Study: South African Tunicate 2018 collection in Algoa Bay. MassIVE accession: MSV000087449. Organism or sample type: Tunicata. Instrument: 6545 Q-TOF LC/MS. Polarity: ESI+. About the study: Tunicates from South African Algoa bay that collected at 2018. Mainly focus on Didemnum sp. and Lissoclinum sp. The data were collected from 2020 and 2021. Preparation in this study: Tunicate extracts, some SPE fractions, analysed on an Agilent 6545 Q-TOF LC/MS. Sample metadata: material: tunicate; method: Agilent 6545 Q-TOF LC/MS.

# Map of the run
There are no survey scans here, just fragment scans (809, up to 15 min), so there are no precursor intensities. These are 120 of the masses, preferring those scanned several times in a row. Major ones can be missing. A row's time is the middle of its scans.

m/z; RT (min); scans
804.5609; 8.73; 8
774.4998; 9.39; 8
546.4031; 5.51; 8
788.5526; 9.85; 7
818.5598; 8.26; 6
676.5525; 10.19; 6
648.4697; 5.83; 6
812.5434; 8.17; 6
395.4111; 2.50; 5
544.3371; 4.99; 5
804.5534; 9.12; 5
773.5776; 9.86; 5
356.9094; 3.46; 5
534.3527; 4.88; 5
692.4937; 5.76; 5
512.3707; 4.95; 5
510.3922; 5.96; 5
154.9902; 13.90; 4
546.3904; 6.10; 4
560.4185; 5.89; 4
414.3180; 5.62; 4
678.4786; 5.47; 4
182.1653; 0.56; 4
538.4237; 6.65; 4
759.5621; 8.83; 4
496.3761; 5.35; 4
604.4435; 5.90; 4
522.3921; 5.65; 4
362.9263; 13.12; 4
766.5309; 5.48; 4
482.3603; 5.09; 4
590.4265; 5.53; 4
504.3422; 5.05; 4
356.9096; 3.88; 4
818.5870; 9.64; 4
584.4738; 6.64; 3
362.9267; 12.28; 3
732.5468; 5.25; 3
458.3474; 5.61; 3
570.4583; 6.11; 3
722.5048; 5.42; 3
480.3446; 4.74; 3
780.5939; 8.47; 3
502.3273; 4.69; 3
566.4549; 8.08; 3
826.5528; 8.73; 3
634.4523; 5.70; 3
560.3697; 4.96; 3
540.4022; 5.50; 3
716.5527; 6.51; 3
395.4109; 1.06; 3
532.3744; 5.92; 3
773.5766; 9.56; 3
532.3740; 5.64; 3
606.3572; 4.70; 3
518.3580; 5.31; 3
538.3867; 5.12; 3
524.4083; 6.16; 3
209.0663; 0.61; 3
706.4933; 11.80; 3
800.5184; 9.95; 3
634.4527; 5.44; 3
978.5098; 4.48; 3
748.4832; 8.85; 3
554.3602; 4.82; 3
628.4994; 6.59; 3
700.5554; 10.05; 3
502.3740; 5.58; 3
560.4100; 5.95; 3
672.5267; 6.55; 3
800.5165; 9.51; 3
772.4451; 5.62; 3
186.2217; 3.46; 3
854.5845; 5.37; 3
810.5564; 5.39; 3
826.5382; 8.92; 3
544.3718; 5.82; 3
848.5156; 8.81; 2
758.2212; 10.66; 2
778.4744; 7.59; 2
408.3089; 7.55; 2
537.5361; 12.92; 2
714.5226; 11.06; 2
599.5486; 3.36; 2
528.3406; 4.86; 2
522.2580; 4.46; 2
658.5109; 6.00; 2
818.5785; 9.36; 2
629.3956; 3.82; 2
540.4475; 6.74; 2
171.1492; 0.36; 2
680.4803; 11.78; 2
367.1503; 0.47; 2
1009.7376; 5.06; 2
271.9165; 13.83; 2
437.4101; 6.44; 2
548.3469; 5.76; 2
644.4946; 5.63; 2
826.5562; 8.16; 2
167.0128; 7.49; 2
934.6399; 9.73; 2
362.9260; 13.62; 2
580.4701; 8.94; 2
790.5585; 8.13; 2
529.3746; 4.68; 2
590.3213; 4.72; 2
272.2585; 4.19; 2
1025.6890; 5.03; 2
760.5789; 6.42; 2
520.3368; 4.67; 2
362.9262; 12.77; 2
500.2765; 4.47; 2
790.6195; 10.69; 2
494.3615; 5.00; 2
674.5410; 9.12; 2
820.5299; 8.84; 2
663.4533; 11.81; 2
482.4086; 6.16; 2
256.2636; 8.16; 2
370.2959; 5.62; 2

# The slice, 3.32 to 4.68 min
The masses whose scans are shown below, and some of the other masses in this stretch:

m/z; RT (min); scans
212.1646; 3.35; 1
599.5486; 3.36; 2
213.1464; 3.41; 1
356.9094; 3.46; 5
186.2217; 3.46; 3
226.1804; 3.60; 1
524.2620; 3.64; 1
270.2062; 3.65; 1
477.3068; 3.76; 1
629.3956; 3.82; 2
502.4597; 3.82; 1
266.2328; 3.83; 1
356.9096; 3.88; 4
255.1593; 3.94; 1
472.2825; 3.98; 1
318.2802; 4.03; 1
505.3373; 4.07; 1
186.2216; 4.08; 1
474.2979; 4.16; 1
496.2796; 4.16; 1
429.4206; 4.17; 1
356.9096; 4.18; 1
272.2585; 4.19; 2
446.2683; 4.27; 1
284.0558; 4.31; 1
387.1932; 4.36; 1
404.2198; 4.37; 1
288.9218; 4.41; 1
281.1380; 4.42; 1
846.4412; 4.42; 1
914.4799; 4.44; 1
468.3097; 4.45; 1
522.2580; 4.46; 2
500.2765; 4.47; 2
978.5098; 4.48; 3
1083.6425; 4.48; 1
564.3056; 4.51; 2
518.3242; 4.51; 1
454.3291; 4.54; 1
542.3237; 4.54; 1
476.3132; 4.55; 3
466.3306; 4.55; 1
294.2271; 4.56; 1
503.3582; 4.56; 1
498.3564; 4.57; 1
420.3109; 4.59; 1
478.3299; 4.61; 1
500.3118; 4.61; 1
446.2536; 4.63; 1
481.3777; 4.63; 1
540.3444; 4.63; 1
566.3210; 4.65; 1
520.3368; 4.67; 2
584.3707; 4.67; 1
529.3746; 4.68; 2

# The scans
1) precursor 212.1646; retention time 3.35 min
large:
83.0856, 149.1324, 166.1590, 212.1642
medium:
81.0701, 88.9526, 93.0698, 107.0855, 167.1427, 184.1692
Ion formula C12H22NO2+; adduct and structure open.
Possible structures (probability):
azacyclotridecane-2,13-dione, O=C1CCCCCCCCCCC(=O)N1 as [M+H]+, p=16%
12-amino-12-oxododecanoic acid, NC(=O)CCCCCCCCCCC(=O)O as [M+H-H2O]+ (in silico), p=9%
something else, p=75%
Peak assignments:
81.0701: C6H9+
83.0856: C6H11+
93.0698: C7H9+
107.0855: C8H11+
149.1324: C11H17+ loss of CH5NO2
166.1590: C11H20N+ loss of CH2O2
167.1427: C11H19O+ loss of CH3NO
184.1692: C11H22NO+ loss of CO
212.1642: C12H22NO2+ (precursor)

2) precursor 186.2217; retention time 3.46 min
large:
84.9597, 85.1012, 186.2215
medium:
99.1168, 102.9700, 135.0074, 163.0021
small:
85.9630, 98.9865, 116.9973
Ion formula C12H28N+; adduct and structure open.
Peak assignments:
85.1012: C6H13+
99.1168: C7H15+ loss of C5H13N
186.2215: C12H28N+ (precursor)

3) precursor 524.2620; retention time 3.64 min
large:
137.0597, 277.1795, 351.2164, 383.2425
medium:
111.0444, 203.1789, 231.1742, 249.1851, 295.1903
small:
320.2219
Best ion formula, uncertain: C23H43NO10P+. Another ion of the same compound would help confirm this.
Peak assignments:
111.0444: C6H7O2+
137.0597: C8H9O2+
203.1789: C15H23+
231.1742: C16H23O+
249.1851: C16H25O2+
277.1795: C17H25O3+
295.1903: C17H27O4+
320.2219: C19H30NO3+
351.2164: C20H31O5+
383.2425: C21H35O6+

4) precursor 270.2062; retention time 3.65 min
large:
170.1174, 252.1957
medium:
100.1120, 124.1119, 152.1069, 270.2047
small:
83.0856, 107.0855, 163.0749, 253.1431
Ion C15H28NO3+, likely [M+H]+ of C15H27NO3; structure open.
Peak assignments:
83.0856: C6H11+
100.1120: C6H14N+
107.0855: C8H11+
124.1119: C8H14N+
152.1069: C9H14NO+
170.1174: C9H16NO2+
252.1957: C15H26NO2+ loss of H2O
270.2047: C15H28NO3+ (precursor)

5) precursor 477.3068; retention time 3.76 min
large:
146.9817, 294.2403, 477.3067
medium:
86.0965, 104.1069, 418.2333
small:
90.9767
Mass differences fit C3H9N to 418.2333. Fragments with one fitting formula: 104.1069 C5H14NO+, 86.0965 C5H12N+. Commonly read as 104.1069 (choline), 86.0965 (leucine or isoleucine immonium), though other structures fit.

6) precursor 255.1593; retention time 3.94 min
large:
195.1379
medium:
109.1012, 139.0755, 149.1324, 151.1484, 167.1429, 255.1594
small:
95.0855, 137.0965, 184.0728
Ion C14H23O4+, likely [M+H]+ of C14H22O4; structure open.
Peak assignments:
95.0855: C7H11+
109.1012: C8H13+
139.0755: C8H11O2+
149.1324: C11H17+
151.1484: C11H19+
167.1429: C11H19O+ loss of C3H4O3
195.1379: C12H19O2+ loss of C2H4O2
255.1594: C14H23O4+ (precursor)

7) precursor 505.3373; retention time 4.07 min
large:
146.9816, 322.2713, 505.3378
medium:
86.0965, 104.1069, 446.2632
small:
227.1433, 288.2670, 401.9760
Mass differences fit C3H9N to 446.2632. Fragments with one fitting formula: 104.1069 C5H14NO+, 86.0965 C5H12N+. Commonly read as 104.1069 (choline), 86.0965 (leucine or isoleucine immonium), though other structures fit.

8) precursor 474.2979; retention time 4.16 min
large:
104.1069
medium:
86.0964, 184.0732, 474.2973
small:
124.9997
Best ion formula, uncertain: C24H45NO6P+.
Peak assignments:
86.0964: C5H12N+
104.1069: C5H14NO+
124.9997: C2H6O4P+
474.2973: C24H45NO6P+ (precursor)

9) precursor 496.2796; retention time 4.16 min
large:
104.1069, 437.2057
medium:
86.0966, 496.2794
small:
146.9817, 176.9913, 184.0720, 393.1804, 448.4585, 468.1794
A weak lead: LPC O-16:4, C24H44NO6P, [M+Na]+.
Peak assignments:
86.0966: C5H12N+
104.1069: C5H14NO+
146.9817: C2H5NaO4P+
437.2057: C21H35NaO6P+ loss of C3H9N
496.2794: C24H44NNaO6P+ (precursor)

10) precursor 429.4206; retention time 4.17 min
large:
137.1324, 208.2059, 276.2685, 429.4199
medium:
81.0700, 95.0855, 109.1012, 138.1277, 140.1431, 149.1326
[M+H]+ of C29H52N2; a weak lead is CC(C)=CCNCCCCN(CC=C(C)C)CC1C(C)=CCC2C(C)(C)CCCC12C or something close to it.
Possible structures for C29H52N2 [M+H]+ (probability):
CC(C)=CCNCCCCN(CC=C(C)C)CC1C(C)=CCC2C(C)(C)CCCC12C, p=19%
CC(C)=CCCC(C)=CCCC(C)=CCNCCCCNCC=C(C)CCC=C(C)C (in silico), p=10%
something else, p=71%
Peak assignments:
81.0700: C6H9+
95.0855: C7H11+
109.1012: C8H13+
137.1324: C10H17+
138.1277: C9H16N+
140.1431: C9H18N+
149.1326: C11H17+
208.2059: C14H26N+
276.2685: C19H34N+
429.4199: C29H53N2+ (precursor)

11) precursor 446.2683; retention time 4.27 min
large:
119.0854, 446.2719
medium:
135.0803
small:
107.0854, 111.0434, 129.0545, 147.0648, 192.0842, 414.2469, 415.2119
Fragments with one fitting formula: 119.0854 C9H11+, 107.0854 C8H11+.

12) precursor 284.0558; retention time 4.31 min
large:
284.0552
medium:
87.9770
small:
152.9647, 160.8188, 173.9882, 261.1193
Likely inorganic or metal-containing ion.

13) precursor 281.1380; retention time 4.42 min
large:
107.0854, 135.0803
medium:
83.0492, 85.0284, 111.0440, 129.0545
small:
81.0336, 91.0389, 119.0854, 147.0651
Ion formula C15H21O5+; adduct and structure open.
Possible structures for C15H22O6 [M+H-H2O]+ (probability):
Cc1ccc(C2OC(CO)C(O)C(C(O)CO)O2)cc1C, p=9%
Cc1ccc(C2OCC(O)C(C(O)C(O)CO)O2)c(C)c1, p=5%
something else, p=86%
Peak assignments:
81.0336: C5H5O+
83.0492: C5H7O+
85.0284: C4H5O2+
91.0389: C3H7O3+
107.0854: C8H11+
111.0440: C6H7O2+
119.0854: C9H11+
129.0545: C6H9O3+
135.0803: C9H11O+
147.0651: C6H11O4+

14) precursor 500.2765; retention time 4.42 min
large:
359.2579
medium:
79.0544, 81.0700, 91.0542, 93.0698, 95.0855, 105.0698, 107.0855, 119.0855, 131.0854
[M+H]+ of LPE 20:5, C25H42NO7P (rule-based lipid annotation). Double-bond position and branching are not determined.
Peak assignments:
79.0544: C6H7+
81.0700: C6H9+
91.0542: C7H7+
93.0698: C7H9+
95.0855: C7H11+
105.0698: C8H9+
107.0855: C8H11+
119.0855: C9H11+
131.0854: C10H11+
359.2579: C23H35O3+

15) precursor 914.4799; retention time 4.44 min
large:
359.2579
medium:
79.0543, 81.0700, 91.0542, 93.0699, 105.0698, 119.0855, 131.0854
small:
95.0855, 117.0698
Fragments with one fitting formula: 131.0854 C10H11+, 119.0855 C9H11+, 117.0698 C9H9+, 105.0698 C8H9+, 95.0855 C7H11+, 93.0699 C7H9+, 91.0542 C7H7+, 81.0700 C6H9+, 79.0543 C6H7+.

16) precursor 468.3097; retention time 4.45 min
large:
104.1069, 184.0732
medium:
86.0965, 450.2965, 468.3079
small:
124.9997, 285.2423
lysophosphatidylcholine; LPC 14:0; C22H46NO7P; [M+H]+.
Peak assignments:
86.0965: C5H12N+
104.1069: C5H14NO+
124.9997: C2H6O4P+
450.2965: C22H45NO6P+ loss of H2O
468.3079: C22H47NO7P+ (precursor)

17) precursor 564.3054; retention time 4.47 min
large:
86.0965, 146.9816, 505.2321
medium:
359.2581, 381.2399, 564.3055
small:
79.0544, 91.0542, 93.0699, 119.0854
Probably LPC 20:5, C28H48NO7P, as [M+Na]+.
Peak assignments:
79.0544: C6H7+
86.0965: C5H12N+
91.0542: C7H7+
93.0699: C7H9+
119.0854: C9H11+
146.9816: C2H5NaO4P+
505.2321: C25H39NaO7P+ loss of C3H9N
564.3055: C28H48NNaO7P+ (precursor)

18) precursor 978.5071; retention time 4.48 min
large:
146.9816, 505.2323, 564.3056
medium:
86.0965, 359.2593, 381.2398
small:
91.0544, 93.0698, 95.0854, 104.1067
Fragments with one fitting formula: 104.1067 C5H14NO+, 93.0698 C7H9+, 91.0544 C7H7+, 86.0965 C5H12N+. Commonly read as 86.0965 (leucine or isoleucine immonium), though other structures fit.

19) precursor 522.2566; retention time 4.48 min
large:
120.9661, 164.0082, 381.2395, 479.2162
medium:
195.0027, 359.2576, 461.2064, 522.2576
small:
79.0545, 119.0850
Elutes with scan 14, and the two masses fit one molecule, C25H42NO7P, as [M+H]+ there and [M+Na]+ here. Probably LPE 20:5, C25H42NO7P, as [M+Na]+.
Peak assignments:
79.0545: C6H7+
119.0850: C9H11+
164.0082: C2H8NNaO4P+
195.0027: C3H9NaO6P+
381.2395: C23H34NaO3+
461.2064: C23H35NaO6P+ loss of C2H7NO
479.2162: C23H37NaO7P+ loss of C2H5N
522.2576: C25H42NNaO7P+ (precursor)

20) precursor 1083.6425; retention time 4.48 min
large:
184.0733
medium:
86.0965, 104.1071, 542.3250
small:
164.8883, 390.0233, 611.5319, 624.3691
Best ion formula, uncertain: C56H97N2O14P2+.
Peak assignments:
86.0965: C5H12N+
104.1071: C5H14NO+

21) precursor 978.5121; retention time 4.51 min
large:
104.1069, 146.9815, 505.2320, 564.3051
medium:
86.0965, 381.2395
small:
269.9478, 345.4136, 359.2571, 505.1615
Fragments with one fitting formula: 104.1069 C5H14NO+, 86.0965 C5H12N+. Commonly read as 104.1069 (choline), 86.0965 (leucine or isoleucine immonium), though other structures fit.

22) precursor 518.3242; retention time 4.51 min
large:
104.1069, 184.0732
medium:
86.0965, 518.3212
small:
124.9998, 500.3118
lysophosphatidylcholine; LPC 18:3; C26H48NO7P; [M+H]+.
Peak assignments:
86.0965: C5H12N+
104.1069: C5H14NO+
124.9998: C2H6O4P+
500.3118: C26H47NO6P+ loss of H2O
518.3212: C26H49NO7P+ (precursor)

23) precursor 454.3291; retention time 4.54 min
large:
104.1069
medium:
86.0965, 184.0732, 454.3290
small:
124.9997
Probably LPC O-14:0, C22H48NO6P, as [M+H]+.
Peak assignments:
86.0965: C5H12N+
104.1069: C5H14NO+
124.9997: C2H6O4P+
454.3290: C22H49NO6P+ (precursor)

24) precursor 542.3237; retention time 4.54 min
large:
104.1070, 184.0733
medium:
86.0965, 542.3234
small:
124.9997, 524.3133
Comes out with scan 17, and the two masses fit one molecule, C28H48NO7P, as [M+Na]+ there and [M+H]+ here. lysophosphatidylcholine; LPC 20:5; C28H48NO7P; [M+H]+. Double-bond position and branching are not determined.
Peak assignments:
86.0965: C5H12N+
104.1070: C5H14NO+
124.9997: C2H6O4P+
524.3133: C28H47NO6P+ loss of H2O
542.3234: C28H49NO7P+ (precursor)

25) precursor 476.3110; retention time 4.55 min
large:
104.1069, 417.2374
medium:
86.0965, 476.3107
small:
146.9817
Elutes with scan 23, and the two masses fit one molecule, C22H48NO6P, as [M+H]+ there and [M+Na]+ here. Probably LPC O-14:0, C22H48NO6P, as [M+Na]+.
Peak assignments:
86.0965: C5H12N+
104.1069: C5H14NO+
146.9817: C2H5NaO4P+
417.2374: C19H39NaO6P+ loss of C3H9N
476.3107: C22H48NNaO6P+ (precursor)

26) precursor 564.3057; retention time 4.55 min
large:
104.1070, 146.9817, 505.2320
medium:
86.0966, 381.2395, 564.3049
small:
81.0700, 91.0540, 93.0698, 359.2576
A weak lead: LPC 20:5, C28H48NO7P, [M+Na]+. A better scan would help confirm this.
Peak assignments:
86.0966: C5H12N+
104.1070: C5H14NO+
146.9817: C2H5NaO4P+
505.2320: C25H39NaO7P+ loss of C3H9N
564.3049: C28H48NNaO7P+ (precursor)

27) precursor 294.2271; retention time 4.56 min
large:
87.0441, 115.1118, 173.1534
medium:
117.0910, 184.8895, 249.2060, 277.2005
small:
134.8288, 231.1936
Ion C14H32NO5+, likely [M+NH4]+ of C14H28O5; structure open.
Possible structures for C14H28O5 [M+NH4]+ (probability):
2-[2-(2-butoxypropoxy)propoxy]propyl formate, CCCCOC(C)COC(C)COC(C)COC=O, p=9%
CCCCOCC(C)OCC(C)OCC(C)OC=O (in silico), p=7%
CCCCOCCCOCCCOCCCOC=O (in silico), p=3%
2-[2-(2-butan-2-yloxypropoxy)propoxy]propyl formate, CCC(C)OC(C)COC(C)COC(C)COC=O, p=3%
something else, p=78%
Peak assignments:
87.0441: C4H7O2+
115.1118: C7H15O+
117.0910: C6H13O2+
173.1534: C10H21O2+
249.2060: C13H29O4+ loss of CH3NO
277.2005: C14H29O5+ loss of NH3

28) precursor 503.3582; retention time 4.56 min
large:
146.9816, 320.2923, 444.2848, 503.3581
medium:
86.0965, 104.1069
Best ion formula, uncertain: C24H53N2NaO5P+. Another ion of the same compound would help confirm this.
Peak assignments:
86.0965: C5H12N+
104.1069: C5H14NO+
146.9816: C2H5NaO4P+
320.2923: C19H39NNaO+
444.2848: C21H44NNaO5P+ loss of C3H9N
503.3581: C24H53N2NaO5P+ (precursor)

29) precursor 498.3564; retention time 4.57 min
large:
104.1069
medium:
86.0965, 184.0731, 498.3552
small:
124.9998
Ion C24H53NO7P+, likely [M+H]+ of C24H52NO7P; structure open.
Peak assignments:
86.0965: C5H12N+
104.1069: C5H14NO+
124.9998: C2H6O4P+
498.3552: C24H53NO7P+ (precursor)

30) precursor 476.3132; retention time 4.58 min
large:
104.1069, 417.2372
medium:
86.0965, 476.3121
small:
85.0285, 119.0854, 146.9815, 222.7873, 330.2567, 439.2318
Comes out with scan 23, and together they fit one molecule, C22H48NO6P, as [M+H]+ there and [M+Na]+ here. Probably LPC O-14:0, C22H48NO6P, as [M+Na]+.
Peak assignments:
86.0965: C5H12N+
104.1069: C5H14NO+
146.9815: C2H5NaO4P+
417.2372: C19H39NaO6P+ loss of C3H9N
476.3121: C22H48NNaO6P+ (precursor)

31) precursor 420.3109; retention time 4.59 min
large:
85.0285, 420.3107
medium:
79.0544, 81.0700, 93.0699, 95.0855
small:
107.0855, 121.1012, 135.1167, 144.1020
Fragments are those of a acylcarnitine. Mass fits CAR 18:4, C25H41NO4, as [M+H]+.
Peak assignments:
79.0544: C6H7+
81.0700: C6H9+
85.0285: C4H5O2+
93.0699: C7H9+
95.0855: C7H11+
107.0855: C8H11+
121.1012: C9H13+
135.1167: C10H15+
144.1020: C7H14NO2+
420.3107: C25H42NO4+ (precursor)

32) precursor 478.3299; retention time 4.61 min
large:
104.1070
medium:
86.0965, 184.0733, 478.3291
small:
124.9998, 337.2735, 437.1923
Probably LPC O-16:2, C24H48NO6P, as [M+H]+.
Peak assignments:
86.0965: C5H12N+
104.1070: C5H14NO+
124.9998: C2H6O4P+
478.3291: C24H49NO6P+ (precursor)

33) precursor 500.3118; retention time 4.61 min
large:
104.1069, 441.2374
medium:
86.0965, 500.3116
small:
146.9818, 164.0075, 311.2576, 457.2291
Comes out with scan 32, and together they fit one molecule, C24H48NO6P, as [M+H]+ there and [M+Na]+ here. A weak lead: LPC O-16:2, C24H48NO6P, [M+Na]+.
Peak assignments:
86.0965: C5H12N+
104.1069: C5H14NO+
146.9818: C2H5NaO4P+
441.2374: C21H39NaO6P+ loss of C3H9N
500.3116: C24H48NNaO6P+ (precursor)

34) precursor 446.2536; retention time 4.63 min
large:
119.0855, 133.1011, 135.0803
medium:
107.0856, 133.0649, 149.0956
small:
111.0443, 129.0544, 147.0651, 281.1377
Ion C25H36NO6+, likely [M+NH4]+ of C25H32O6; structure open.
Possible structures for C25H32O6 [M+NH4]+ (probability):
Cc1ccc(C2OC3COC(c4ccc(C(C)C)cc4)OC3C(C(O)CO)O2)cc1C, p=12%
Cc1ccc(C2OCC3OC(c4ccc(C(C)C)cc4)OC(C(O)CO)C3O2)cc1C, p=4%
something else, p=84%
Peak assignments:
107.0856: C8H11+
119.0855: C9H11+
129.0544: C6H9O3+
133.0649: C9H9O+
133.1011: C10H13+
135.0803: C9H11O+
149.0956: C10H13O+
281.1377: C15H21O5+

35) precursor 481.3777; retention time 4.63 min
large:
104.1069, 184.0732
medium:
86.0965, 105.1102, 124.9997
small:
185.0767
Best ion formula, uncertain: C24H54N2O5P+.
Peak assignments:
86.0965: C5H12N+
104.1069: C5H14NO+
124.9997: C2H6O4P+

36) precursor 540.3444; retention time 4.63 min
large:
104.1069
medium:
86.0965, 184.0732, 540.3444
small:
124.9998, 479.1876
Ion formula C29H51NO6P+; adduct and structure open. Class: Glycerophospholipids.
Peak assignments:
86.0965: C5H12N+
104.1069: C5H14NO+
124.9998: C2H6O4P+
540.3444: C29H51NO6P+ (precursor)

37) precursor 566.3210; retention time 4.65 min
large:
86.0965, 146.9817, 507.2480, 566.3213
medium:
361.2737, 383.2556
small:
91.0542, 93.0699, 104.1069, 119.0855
Ion C28H50NNaO7P+, likely [M+Na]+ of C28H50NO7P; structure open. Class: Glycerophospholipids.
Peak assignments:
86.0965: C5H12N+
91.0542: C7H7+
93.0699: C7H9+
104.1069: C5H14NO+
119.0855: C9H11+
146.9817: C2H5NaO4P+
507.2480: C25H41NaO7P+ loss of C3H9N
566.3213: C28H50NNaO7P+ (precursor)

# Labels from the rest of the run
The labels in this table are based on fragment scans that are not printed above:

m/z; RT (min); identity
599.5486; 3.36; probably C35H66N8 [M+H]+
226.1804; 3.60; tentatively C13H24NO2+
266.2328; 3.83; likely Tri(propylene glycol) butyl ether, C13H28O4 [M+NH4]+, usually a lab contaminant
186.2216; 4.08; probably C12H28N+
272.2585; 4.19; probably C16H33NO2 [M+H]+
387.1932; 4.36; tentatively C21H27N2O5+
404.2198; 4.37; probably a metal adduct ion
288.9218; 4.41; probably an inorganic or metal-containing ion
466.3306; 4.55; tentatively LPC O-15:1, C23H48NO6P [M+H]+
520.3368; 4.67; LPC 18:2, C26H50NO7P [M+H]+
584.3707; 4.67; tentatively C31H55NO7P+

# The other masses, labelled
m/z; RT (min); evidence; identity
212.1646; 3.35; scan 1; C12H22NO2+
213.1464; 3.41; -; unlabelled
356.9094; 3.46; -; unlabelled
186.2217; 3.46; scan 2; C12H28N+
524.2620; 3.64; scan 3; tentatively C23H43NO10P+
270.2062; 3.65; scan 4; probably C15H27NO3 [M+H]+
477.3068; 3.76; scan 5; unlabelled
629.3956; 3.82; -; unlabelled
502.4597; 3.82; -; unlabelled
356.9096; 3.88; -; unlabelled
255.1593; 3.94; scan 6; probably C14H22O4 [M+H]+
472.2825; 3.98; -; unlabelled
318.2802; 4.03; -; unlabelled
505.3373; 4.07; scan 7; unlabelled
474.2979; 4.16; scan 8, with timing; probably [M+H]+ of the molecule that gives 496.2796 (tentatively LPC O-16:4)
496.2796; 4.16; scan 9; tentatively LPC O-16:4, C24H44NO6P [M+Na]+
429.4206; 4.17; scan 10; tentatively CC(C)=CCNCCCCN(CC=C(C)C)CC1C(C)=CCC2C(C)(C)CCCC12C or an isomer, C29H52N2 [M+H]+
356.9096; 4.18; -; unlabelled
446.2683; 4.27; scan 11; unlabelled
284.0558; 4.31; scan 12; probably an inorganic or metal-containing ion
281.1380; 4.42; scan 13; C15H21O5+
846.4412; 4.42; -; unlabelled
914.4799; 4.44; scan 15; unlabelled
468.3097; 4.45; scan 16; LPC 14:0, C22H46NO7P [M+H]+
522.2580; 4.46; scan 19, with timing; probably [M+Na]+ of the molecule that gives 500.2765 (LPE 20:5)
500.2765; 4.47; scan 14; LPE 20:5, C25H42NO7P [M+H]+
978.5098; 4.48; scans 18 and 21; unlabelled
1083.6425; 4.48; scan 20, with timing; probably [2M+H]+ of the molecule that gives 542.3237 (LPC 20:5)
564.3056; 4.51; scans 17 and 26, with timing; probably [M+Na]+ of the molecule that gives 542.3237 (LPC 20:5)
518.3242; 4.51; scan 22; LPC 18:3, C26H48NO7P [M+H]+
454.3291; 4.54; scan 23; likely LPC O-14:0, C22H48NO6P [M+H]+
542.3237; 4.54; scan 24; LPC 20:5, C28H48NO7P [M+H]+
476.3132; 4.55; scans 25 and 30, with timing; probably [M+Na]+ of the molecule that gives 454.3291 (likely LPC O-14:0)
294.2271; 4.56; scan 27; probably C14H28O5 [M+NH4]+
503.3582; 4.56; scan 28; tentatively C24H53N2NaO5P+
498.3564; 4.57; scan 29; probably C24H52NO7P [M+H]+
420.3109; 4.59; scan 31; CAR 18:4, C25H41NO4 [M+H]+
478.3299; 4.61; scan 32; likely LPC O-16:2, C24H48NO6P [M+H]+
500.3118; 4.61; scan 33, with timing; probably [M+Na]+ of the molecule that gives 478.3299 (likely LPC O-16:2)
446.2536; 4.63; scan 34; probably C25H32O6 [M+NH4]+
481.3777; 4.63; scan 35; tentatively C24H54N2O5P+
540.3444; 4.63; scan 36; C29H51NO6P+
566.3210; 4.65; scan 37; probably C28H50NO7P [M+Na]+
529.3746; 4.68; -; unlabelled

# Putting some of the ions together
- At 4.16 min, 2 masses probably come from one molecule, tentatively LPC O-16:4 (C24H44NO6P): 496.2796 [M+Na]+ and 474.2979 [M+H]+.
- At 4.47 min, 2 masses probably come from one molecule, LPE 20:5 (C25H42NO7P): 500.2765 [M+H]+ and 522.2580 [M+Na]+.
- At 4.54 min, 2 masses probably come from one molecule, likely LPC O-14:0 (C22H48NO6P): 454.3291 [M+H]+ and 476.3132 [M+Na]+.
- At 4.54 min, 3 masses probably come from one molecule, LPC 20:5 (C28H48NO7P): 542.3237 [M+H]+, 564.3056 [M+Na]+ and 1083.6425 [2M+H]+.
- At 4.61 min, 2 masses probably come from one molecule, likely LPC O-16:2 (C24H48NO6P): 478.3299 [M+H]+ and 500.3118 [M+Na]+.